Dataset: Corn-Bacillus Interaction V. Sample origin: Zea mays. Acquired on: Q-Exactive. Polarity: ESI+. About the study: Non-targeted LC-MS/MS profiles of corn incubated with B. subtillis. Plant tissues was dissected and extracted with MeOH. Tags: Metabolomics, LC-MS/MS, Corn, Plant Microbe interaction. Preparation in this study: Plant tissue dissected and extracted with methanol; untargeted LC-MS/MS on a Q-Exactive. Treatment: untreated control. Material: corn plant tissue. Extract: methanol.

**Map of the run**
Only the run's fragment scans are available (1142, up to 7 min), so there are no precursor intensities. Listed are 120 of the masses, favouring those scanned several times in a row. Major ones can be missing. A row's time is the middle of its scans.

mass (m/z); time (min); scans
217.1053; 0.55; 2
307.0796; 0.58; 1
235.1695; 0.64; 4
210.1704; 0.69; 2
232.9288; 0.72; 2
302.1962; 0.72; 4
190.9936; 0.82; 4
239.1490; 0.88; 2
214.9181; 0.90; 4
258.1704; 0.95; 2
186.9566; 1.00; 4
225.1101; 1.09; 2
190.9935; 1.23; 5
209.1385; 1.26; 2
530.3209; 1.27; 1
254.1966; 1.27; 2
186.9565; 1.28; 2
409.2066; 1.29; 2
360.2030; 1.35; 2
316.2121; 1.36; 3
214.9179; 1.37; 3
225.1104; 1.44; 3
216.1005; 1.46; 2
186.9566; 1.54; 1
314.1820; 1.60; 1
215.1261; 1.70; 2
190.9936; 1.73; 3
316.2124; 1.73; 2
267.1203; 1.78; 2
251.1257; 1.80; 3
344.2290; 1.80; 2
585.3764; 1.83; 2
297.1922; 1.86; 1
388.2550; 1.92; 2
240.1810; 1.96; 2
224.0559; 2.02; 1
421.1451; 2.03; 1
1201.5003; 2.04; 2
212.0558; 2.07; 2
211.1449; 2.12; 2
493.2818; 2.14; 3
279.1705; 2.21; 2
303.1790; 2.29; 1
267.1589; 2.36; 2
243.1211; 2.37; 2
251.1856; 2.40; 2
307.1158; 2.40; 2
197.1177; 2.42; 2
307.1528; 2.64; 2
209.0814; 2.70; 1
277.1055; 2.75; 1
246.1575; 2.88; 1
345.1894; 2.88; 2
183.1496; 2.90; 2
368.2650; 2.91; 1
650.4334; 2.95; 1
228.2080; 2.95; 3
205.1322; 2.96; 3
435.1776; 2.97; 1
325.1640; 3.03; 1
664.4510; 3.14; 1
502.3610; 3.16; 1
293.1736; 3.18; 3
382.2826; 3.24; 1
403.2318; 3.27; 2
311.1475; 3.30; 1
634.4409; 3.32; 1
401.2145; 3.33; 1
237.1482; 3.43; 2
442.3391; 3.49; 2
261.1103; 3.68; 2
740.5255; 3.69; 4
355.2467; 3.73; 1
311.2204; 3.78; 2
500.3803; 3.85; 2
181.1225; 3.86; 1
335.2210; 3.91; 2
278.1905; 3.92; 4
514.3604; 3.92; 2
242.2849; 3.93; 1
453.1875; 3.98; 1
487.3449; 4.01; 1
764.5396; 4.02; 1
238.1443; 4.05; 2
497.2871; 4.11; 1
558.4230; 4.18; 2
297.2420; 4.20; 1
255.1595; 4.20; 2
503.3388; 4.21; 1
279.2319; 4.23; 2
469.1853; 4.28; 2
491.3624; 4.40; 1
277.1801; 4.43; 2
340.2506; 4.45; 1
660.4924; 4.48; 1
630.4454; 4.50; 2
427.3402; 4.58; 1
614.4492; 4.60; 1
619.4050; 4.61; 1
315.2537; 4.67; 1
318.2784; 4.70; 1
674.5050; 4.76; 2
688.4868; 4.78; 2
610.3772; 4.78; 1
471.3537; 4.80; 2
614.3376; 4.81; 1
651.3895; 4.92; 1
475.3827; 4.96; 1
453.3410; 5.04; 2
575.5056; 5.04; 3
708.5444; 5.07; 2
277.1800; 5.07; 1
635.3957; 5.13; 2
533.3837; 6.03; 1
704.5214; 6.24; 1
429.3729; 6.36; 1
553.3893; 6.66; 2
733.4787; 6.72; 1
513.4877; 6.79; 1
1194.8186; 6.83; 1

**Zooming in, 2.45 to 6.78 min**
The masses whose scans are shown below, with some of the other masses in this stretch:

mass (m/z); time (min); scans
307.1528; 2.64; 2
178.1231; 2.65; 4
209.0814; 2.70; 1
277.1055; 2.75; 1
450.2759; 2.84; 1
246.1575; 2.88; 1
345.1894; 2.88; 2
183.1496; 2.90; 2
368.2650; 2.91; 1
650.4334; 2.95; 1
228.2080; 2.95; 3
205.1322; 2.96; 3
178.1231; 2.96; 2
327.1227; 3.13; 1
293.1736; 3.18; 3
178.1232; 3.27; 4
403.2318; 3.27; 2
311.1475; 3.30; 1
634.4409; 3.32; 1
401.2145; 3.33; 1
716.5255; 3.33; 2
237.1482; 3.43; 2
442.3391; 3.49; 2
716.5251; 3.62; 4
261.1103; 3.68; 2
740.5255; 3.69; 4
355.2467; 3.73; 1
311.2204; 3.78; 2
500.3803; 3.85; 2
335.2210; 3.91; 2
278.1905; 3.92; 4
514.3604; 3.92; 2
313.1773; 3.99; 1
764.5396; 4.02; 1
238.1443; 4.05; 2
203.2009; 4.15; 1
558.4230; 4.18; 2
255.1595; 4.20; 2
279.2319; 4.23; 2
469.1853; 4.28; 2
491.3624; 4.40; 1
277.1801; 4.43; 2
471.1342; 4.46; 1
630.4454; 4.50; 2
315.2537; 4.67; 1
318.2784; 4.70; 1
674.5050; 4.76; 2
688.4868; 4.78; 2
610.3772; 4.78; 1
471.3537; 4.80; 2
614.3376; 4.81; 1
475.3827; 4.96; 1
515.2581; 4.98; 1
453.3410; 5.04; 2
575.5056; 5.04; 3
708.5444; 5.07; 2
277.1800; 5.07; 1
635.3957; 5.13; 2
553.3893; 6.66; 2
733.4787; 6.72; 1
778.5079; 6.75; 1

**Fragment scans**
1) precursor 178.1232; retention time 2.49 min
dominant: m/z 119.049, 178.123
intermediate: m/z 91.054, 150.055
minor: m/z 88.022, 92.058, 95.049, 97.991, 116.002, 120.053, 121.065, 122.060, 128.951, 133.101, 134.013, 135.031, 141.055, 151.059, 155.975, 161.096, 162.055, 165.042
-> The ion is C11H16NO+.
Fragment ions:
  91.054 C7H7+ (C4H9NO lost)
  119.049 C8H7O+ (C3H9N lost)
  122.060 C7H8NO+ (C4H8 lost)
  178.123 precursor

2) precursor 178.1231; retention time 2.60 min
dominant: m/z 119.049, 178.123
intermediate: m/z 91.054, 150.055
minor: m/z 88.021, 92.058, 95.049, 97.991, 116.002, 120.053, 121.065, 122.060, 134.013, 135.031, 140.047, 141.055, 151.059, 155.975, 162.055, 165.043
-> The ion is C11H16NO+.
Fragment ions:
  91.054 C7H7+ (C4H9NO lost)
  95.049 C6H7O+ (C5H9N lost)
  119.049 C8H7O+ (C3H9N lost)
  178.123 precursor

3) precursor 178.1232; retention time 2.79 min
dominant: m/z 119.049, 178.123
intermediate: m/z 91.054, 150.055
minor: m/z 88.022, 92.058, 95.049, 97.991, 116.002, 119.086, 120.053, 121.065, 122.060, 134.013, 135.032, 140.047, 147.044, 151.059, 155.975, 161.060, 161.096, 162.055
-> The ion is C11H16NO+.
Fragment ions:
  91.054 C7H7+ (C4H9NO lost)
  119.049 C8H7O+ (C3H9N lost)
  122.060 C7H8NO+ (C4H8 lost)
  178.123 precursor

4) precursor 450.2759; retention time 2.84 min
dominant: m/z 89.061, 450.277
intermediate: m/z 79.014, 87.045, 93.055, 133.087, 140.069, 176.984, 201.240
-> Low-mass fragments fit 93.055 C3H9O3+, 87.045 C4H7O2+. No confident formula. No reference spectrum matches.

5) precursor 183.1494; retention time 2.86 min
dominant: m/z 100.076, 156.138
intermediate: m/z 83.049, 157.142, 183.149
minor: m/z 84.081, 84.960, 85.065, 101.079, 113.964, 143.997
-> Ion C10H19N2O+, likely [M+H]+ of C10H18N2O; structure open.
Fragment ions:
  83.049 C5H7O+ (C5H12N2 lost)
  85.065 C5H9O+ (C5H10N2 lost)
  100.076 C5H10NO+ (C5H9N lost)
  156.138 C9H18NO+ (HCN lost)
  183.149 precursor

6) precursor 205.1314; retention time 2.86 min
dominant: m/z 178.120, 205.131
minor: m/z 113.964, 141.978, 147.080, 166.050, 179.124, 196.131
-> Comes out with scan 5, and together they fit one molecule, C10H18N2O, as [M+H]+ there and [M+Na]+ here. So this ion is probably C10H18N2NaO+.
Fragment ions:
  178.120 C9H17NNaO+ (HCN lost)
  205.131 precursor

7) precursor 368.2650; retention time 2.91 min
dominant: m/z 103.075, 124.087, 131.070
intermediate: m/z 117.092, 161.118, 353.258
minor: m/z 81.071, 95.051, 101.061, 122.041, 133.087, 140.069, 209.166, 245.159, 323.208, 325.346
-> Tentative composition C17H38NO7+.
Fragment ions:
  81.071 C6H9+
  101.061 C5H9O2+
  103.075 C5H11O2+
  117.092 C6H13O2+
  131.070 C6H11O3+
  161.118 C8H17O3+
  323.208 C15H31O7+ (C2H7N lost)

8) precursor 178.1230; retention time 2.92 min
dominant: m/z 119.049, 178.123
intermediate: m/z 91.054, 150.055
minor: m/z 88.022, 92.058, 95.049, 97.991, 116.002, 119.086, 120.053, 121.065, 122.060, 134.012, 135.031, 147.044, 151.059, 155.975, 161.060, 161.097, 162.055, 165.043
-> The ion is C11H16NO+.
Fragment ions:
  91.054 C7H7+ (C4H9NO lost)
  119.049 C8H7O+ (C3H9N lost)
  122.060 C7H8NO+ (C4H8 lost)
  178.123 precursor

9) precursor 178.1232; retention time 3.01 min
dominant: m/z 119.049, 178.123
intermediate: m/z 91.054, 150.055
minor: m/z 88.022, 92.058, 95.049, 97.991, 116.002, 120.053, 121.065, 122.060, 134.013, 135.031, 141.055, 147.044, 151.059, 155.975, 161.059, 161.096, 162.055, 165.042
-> The ion is C11H16NO+.
Fragment ions:
  91.054 C7H7+ (C4H9NO lost)
  119.049 C8H7O+ (C3H9N lost)
  122.060 C7H8NO+ (C4H8 lost)
  178.123 precursor

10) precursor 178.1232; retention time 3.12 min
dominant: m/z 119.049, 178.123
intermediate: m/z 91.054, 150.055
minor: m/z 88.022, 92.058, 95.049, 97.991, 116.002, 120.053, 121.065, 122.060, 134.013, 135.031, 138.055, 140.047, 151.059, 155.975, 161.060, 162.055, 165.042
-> The ion is C11H16NO+.
Fragment ions:
  91.054 C7H7+ (C4H9NO lost)
  95.049 C6H7O+ (C5H9N lost)
  119.049 C8H7O+ (C3H9N lost)
  122.060 C7H8NO+ (C4H8 lost)
  178.123 precursor

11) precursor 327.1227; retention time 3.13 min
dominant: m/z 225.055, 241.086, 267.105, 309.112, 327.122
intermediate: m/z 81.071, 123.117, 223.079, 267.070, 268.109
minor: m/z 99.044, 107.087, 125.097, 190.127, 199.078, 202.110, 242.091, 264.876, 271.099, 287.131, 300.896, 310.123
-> Tentative composition C19H19O5+. This spectrum alone may not be enough to confirm it.
Fragment ions:
  81.071 C6H9+
  99.044 C5H7O2+
  125.097 C8H13O+
  225.055 C14H9O3+ (C5H10O2 lost)
  241.086 C15H13O3+ (C4H6O2 lost)
  309.112 C19H17O4+ (H2O lost)
  327.122 precursor
Structure candidates, most likely first:
  COc1cc(C2Oc3ccc(C=CC=O)cc3C2CO)ccc1O as [M+H]+, p=10%
  COc1cc(C2Oc3c(O)cc(C=CCO)cc3C2CO)ccc1O as [M+H-H2O]+, p=4%
  other, p=86%

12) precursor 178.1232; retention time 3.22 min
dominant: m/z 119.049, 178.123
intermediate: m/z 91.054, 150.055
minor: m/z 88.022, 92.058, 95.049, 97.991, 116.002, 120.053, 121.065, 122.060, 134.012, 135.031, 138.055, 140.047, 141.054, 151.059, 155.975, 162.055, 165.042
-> The ion is C11H16NO+.
Fragment ions:
  91.054 C7H7+ (C4H9NO lost)
  119.049 C8H7O+ (C3H9N lost)
  122.060 C7H8NO+ (C4H8 lost)
  178.123 precursor

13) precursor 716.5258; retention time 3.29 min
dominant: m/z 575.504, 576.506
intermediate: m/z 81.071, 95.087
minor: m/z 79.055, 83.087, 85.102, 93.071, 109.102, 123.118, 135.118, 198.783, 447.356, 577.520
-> [M+H]+ of PE 34:2, C39H74NO8P (rule-based lipid annotation).
Fragment ions:
  79.055 C6H7+
  81.071 C6H9+
  83.087 C6H11+
  85.102 C6H13+
  93.071 C7H9+
  109.102 C8H13+
  575.504 C37H67O4+ (C2H8NO4P lost)
  577.520 C37H69O4+ (C2H6NO4P lost)

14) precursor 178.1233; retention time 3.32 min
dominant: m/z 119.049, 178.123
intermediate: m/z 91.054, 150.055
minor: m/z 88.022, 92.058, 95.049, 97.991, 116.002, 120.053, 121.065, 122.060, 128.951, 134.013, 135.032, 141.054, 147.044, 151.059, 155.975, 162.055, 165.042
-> The ion is C11H16NO+.
Fragment ions:
  91.054 C7H7+ (C4H9NO lost)
  119.049 C8H7O+ (C3H9N lost)
  178.123 precursor

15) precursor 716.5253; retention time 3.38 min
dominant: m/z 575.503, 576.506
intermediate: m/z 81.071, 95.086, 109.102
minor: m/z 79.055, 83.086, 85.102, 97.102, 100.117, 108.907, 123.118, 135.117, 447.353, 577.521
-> PE 34:2, C39H74NO8P, [M+H]+; phosphatidylethanolamine by its class-specific fragments.
Fragment ions:
  83.086 C6H11+
  85.102 C6H13+
  95.086 C7H11+
  97.102 C7H13+
  135.117 C10H15+
  575.503 C37H67O4+ (C2H8NO4P lost)
  577.521 C37H69O4+ (C2H6NO4P lost)

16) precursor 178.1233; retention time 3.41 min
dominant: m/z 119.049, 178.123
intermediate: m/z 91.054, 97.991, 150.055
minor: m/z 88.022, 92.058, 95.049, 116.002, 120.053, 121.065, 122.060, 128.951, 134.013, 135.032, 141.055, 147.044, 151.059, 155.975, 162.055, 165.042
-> The ion is C11H16NO+.
Fragment ions:
  91.054 C7H7+ (C4H9NO lost)
  119.049 C8H7O+ (C3H9N lost)
  122.060 C7H8NO+ (C4H8 lost)
  178.123 precursor

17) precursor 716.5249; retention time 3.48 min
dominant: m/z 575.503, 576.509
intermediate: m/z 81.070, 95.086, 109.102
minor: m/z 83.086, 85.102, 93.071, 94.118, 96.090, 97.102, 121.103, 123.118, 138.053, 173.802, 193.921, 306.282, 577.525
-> Level 3: PE 34:2 | C39H74NO8P | [M+H]+.
Fragment ions:
  81.070 C6H9+
  83.086 C6H11+
  85.102 C6H13+
  95.086 C7H11+
  97.102 C7H13+
  575.503 C37H67O4+ (C2H8NO4P lost)

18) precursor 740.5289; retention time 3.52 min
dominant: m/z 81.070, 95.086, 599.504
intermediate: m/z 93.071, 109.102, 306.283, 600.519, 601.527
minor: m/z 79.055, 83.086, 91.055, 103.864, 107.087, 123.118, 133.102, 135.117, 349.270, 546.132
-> The ion is C41H75NO8P+.
Fragment ions:
  79.055 C6H7+
  81.070 C6H9+
  83.086 C6H11+
  91.055 C7H7+
  93.071 C7H9+
  95.086 C7H11+
  135.117 C10H15+
  599.504 C39H67O4+ (C2H8NO4P lost)

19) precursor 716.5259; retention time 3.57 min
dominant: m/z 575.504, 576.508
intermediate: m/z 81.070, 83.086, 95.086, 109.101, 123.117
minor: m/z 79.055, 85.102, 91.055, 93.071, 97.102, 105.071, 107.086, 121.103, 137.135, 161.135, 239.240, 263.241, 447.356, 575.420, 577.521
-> Fragments are those of a phosphatidylethanolamine. Mass fits PE 34:2, C39H74NO8P, as [M+H]+. Only the total of carbons and double bonds is known.
Fragment ions:
  79.055 C6H7+
  81.070 C6H9+
  83.086 C6H11+
  85.102 C6H13+
  93.071 C7H9+
  95.086 C7H11+
  109.101 C8H13+
  123.117 C9H15+
  575.504 C37H67O4+ (C2H8NO4P lost)

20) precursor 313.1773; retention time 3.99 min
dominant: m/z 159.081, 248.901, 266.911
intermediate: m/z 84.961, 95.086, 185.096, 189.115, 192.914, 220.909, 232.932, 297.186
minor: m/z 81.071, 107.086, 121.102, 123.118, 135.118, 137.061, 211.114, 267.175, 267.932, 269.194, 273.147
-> Low-mass fragments fit 121.102 C9H13+, 107.086 C8H11+, 95.086 C7H11+, 81.071 C6H9+. No confident formula. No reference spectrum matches.

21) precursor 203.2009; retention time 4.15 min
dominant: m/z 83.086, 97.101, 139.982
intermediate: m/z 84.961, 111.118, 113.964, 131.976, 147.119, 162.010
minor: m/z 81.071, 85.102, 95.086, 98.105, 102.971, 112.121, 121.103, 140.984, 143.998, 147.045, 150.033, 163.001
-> Ion C12H27O2+, likely [M+H]+ of C12H26O2; structure open.

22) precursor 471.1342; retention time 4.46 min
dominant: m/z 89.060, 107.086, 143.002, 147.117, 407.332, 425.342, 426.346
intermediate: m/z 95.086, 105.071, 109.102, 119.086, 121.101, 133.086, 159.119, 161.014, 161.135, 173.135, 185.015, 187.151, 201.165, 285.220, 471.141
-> Low-mass fragments fit 147.117 C11H15+, 133.086 C6H13O3+, 121.101 C9H13+, 119.086 C9H11+, 107.086 C8H11+, 95.086 C7H11+, 89.060 C4H9O2+. Often a marker: 133.086 (polyethylene glycol unit), 89.060 (polyethylene glycol unit); isomers are possible. No confident formula. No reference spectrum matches.

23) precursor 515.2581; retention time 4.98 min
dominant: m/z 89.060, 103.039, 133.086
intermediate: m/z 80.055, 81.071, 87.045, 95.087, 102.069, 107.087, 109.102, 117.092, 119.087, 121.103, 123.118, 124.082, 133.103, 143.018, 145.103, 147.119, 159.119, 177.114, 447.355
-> Low-mass fragments fit 103.039 C4H7O3+, 89.060 C4H9O2+, 87.045 C4H7O2+. Often a marker: 89.060 (polyethylene glycol unit); isomers are possible. No confident formula. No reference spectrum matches.

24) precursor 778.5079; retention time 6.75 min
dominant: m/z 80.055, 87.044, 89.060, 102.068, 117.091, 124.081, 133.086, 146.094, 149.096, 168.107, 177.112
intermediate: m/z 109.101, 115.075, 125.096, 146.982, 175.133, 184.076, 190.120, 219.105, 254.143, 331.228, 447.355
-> Tentative composition C43H72NO11+. This scan alone may not settle the call.
Fragment ions:
  87.044 C4H7O2+
  109.101 C8H13+
  115.075 C6H11O2+
  117.091 C6H13O2+
  125.096 C8H13O+
  149.096 C10H13O+
  175.133 C9H19O3+
  184.076 C12H10NO+
  219.105 C16H13N+•
  331.228 C21H31O3+

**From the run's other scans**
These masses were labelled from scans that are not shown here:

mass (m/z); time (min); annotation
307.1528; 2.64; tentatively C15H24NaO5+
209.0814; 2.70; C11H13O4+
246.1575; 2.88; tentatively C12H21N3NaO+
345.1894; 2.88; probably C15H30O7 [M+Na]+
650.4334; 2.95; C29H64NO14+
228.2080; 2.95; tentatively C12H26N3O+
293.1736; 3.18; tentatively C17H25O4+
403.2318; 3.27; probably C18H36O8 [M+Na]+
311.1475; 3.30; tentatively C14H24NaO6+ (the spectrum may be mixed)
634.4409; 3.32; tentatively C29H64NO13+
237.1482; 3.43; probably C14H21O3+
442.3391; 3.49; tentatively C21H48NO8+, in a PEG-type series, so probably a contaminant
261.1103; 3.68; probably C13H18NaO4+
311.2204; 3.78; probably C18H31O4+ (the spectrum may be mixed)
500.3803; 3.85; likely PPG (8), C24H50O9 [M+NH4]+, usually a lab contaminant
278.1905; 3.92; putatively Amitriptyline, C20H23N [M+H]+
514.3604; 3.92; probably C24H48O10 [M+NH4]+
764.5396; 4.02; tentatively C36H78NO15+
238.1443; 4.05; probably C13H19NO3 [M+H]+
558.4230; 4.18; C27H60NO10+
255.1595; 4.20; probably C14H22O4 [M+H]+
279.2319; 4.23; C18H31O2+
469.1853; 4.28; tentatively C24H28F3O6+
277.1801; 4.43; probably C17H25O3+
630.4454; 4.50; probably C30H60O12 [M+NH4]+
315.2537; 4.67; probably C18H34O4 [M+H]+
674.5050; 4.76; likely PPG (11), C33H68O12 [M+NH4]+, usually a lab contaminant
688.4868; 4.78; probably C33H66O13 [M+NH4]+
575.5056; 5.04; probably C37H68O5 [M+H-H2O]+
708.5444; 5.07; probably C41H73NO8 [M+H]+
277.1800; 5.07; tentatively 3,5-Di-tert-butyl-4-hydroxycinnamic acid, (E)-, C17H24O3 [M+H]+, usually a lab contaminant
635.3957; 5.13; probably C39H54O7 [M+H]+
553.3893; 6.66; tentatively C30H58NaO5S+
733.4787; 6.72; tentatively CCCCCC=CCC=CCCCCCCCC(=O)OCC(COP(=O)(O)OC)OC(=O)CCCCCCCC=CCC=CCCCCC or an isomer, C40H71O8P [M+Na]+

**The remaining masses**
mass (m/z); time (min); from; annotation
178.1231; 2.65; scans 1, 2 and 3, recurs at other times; C11H16NO+ (perhaps background, or a peak's tail)
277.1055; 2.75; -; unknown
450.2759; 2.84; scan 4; unknown
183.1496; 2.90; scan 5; probably C10H18N2O [M+H]+
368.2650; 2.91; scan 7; tentatively C17H38NO7+
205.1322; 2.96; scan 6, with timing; probably [M+Na]+ of the molecule that gives 183.1496 (C10H18N2O)
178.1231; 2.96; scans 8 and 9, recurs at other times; C11H16NO+ (perhaps background, or a peak's tail)
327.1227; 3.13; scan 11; tentatively C19H19O5+
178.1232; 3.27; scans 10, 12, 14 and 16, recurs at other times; C11H16NO+ (perhaps background, or a peak's tail)
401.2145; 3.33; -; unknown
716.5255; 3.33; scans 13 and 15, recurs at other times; PE 34:2, C39H74NO8P [M+H]+ (perhaps background, or a peak's tail)
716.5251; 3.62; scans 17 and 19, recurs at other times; PE 34:2, C39H74NO8P [M+H]+ (perhaps background, or a peak's tail)
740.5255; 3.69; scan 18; C41H75NO8P+
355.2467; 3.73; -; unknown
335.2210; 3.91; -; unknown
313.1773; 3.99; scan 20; unknown
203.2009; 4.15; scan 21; probably C12H26O2 [M+H]+
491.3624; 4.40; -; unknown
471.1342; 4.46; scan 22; unknown
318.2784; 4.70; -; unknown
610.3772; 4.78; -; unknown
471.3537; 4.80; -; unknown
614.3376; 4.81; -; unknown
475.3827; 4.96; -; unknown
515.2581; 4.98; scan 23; unknown
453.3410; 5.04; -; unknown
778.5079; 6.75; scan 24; tentatively C43H72NO11+

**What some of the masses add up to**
- At 2.90 min, 2 masses probably come from one molecule, C10H18N2O: 183.1496 [M+H]+ and 205.1322 [M+Na]+.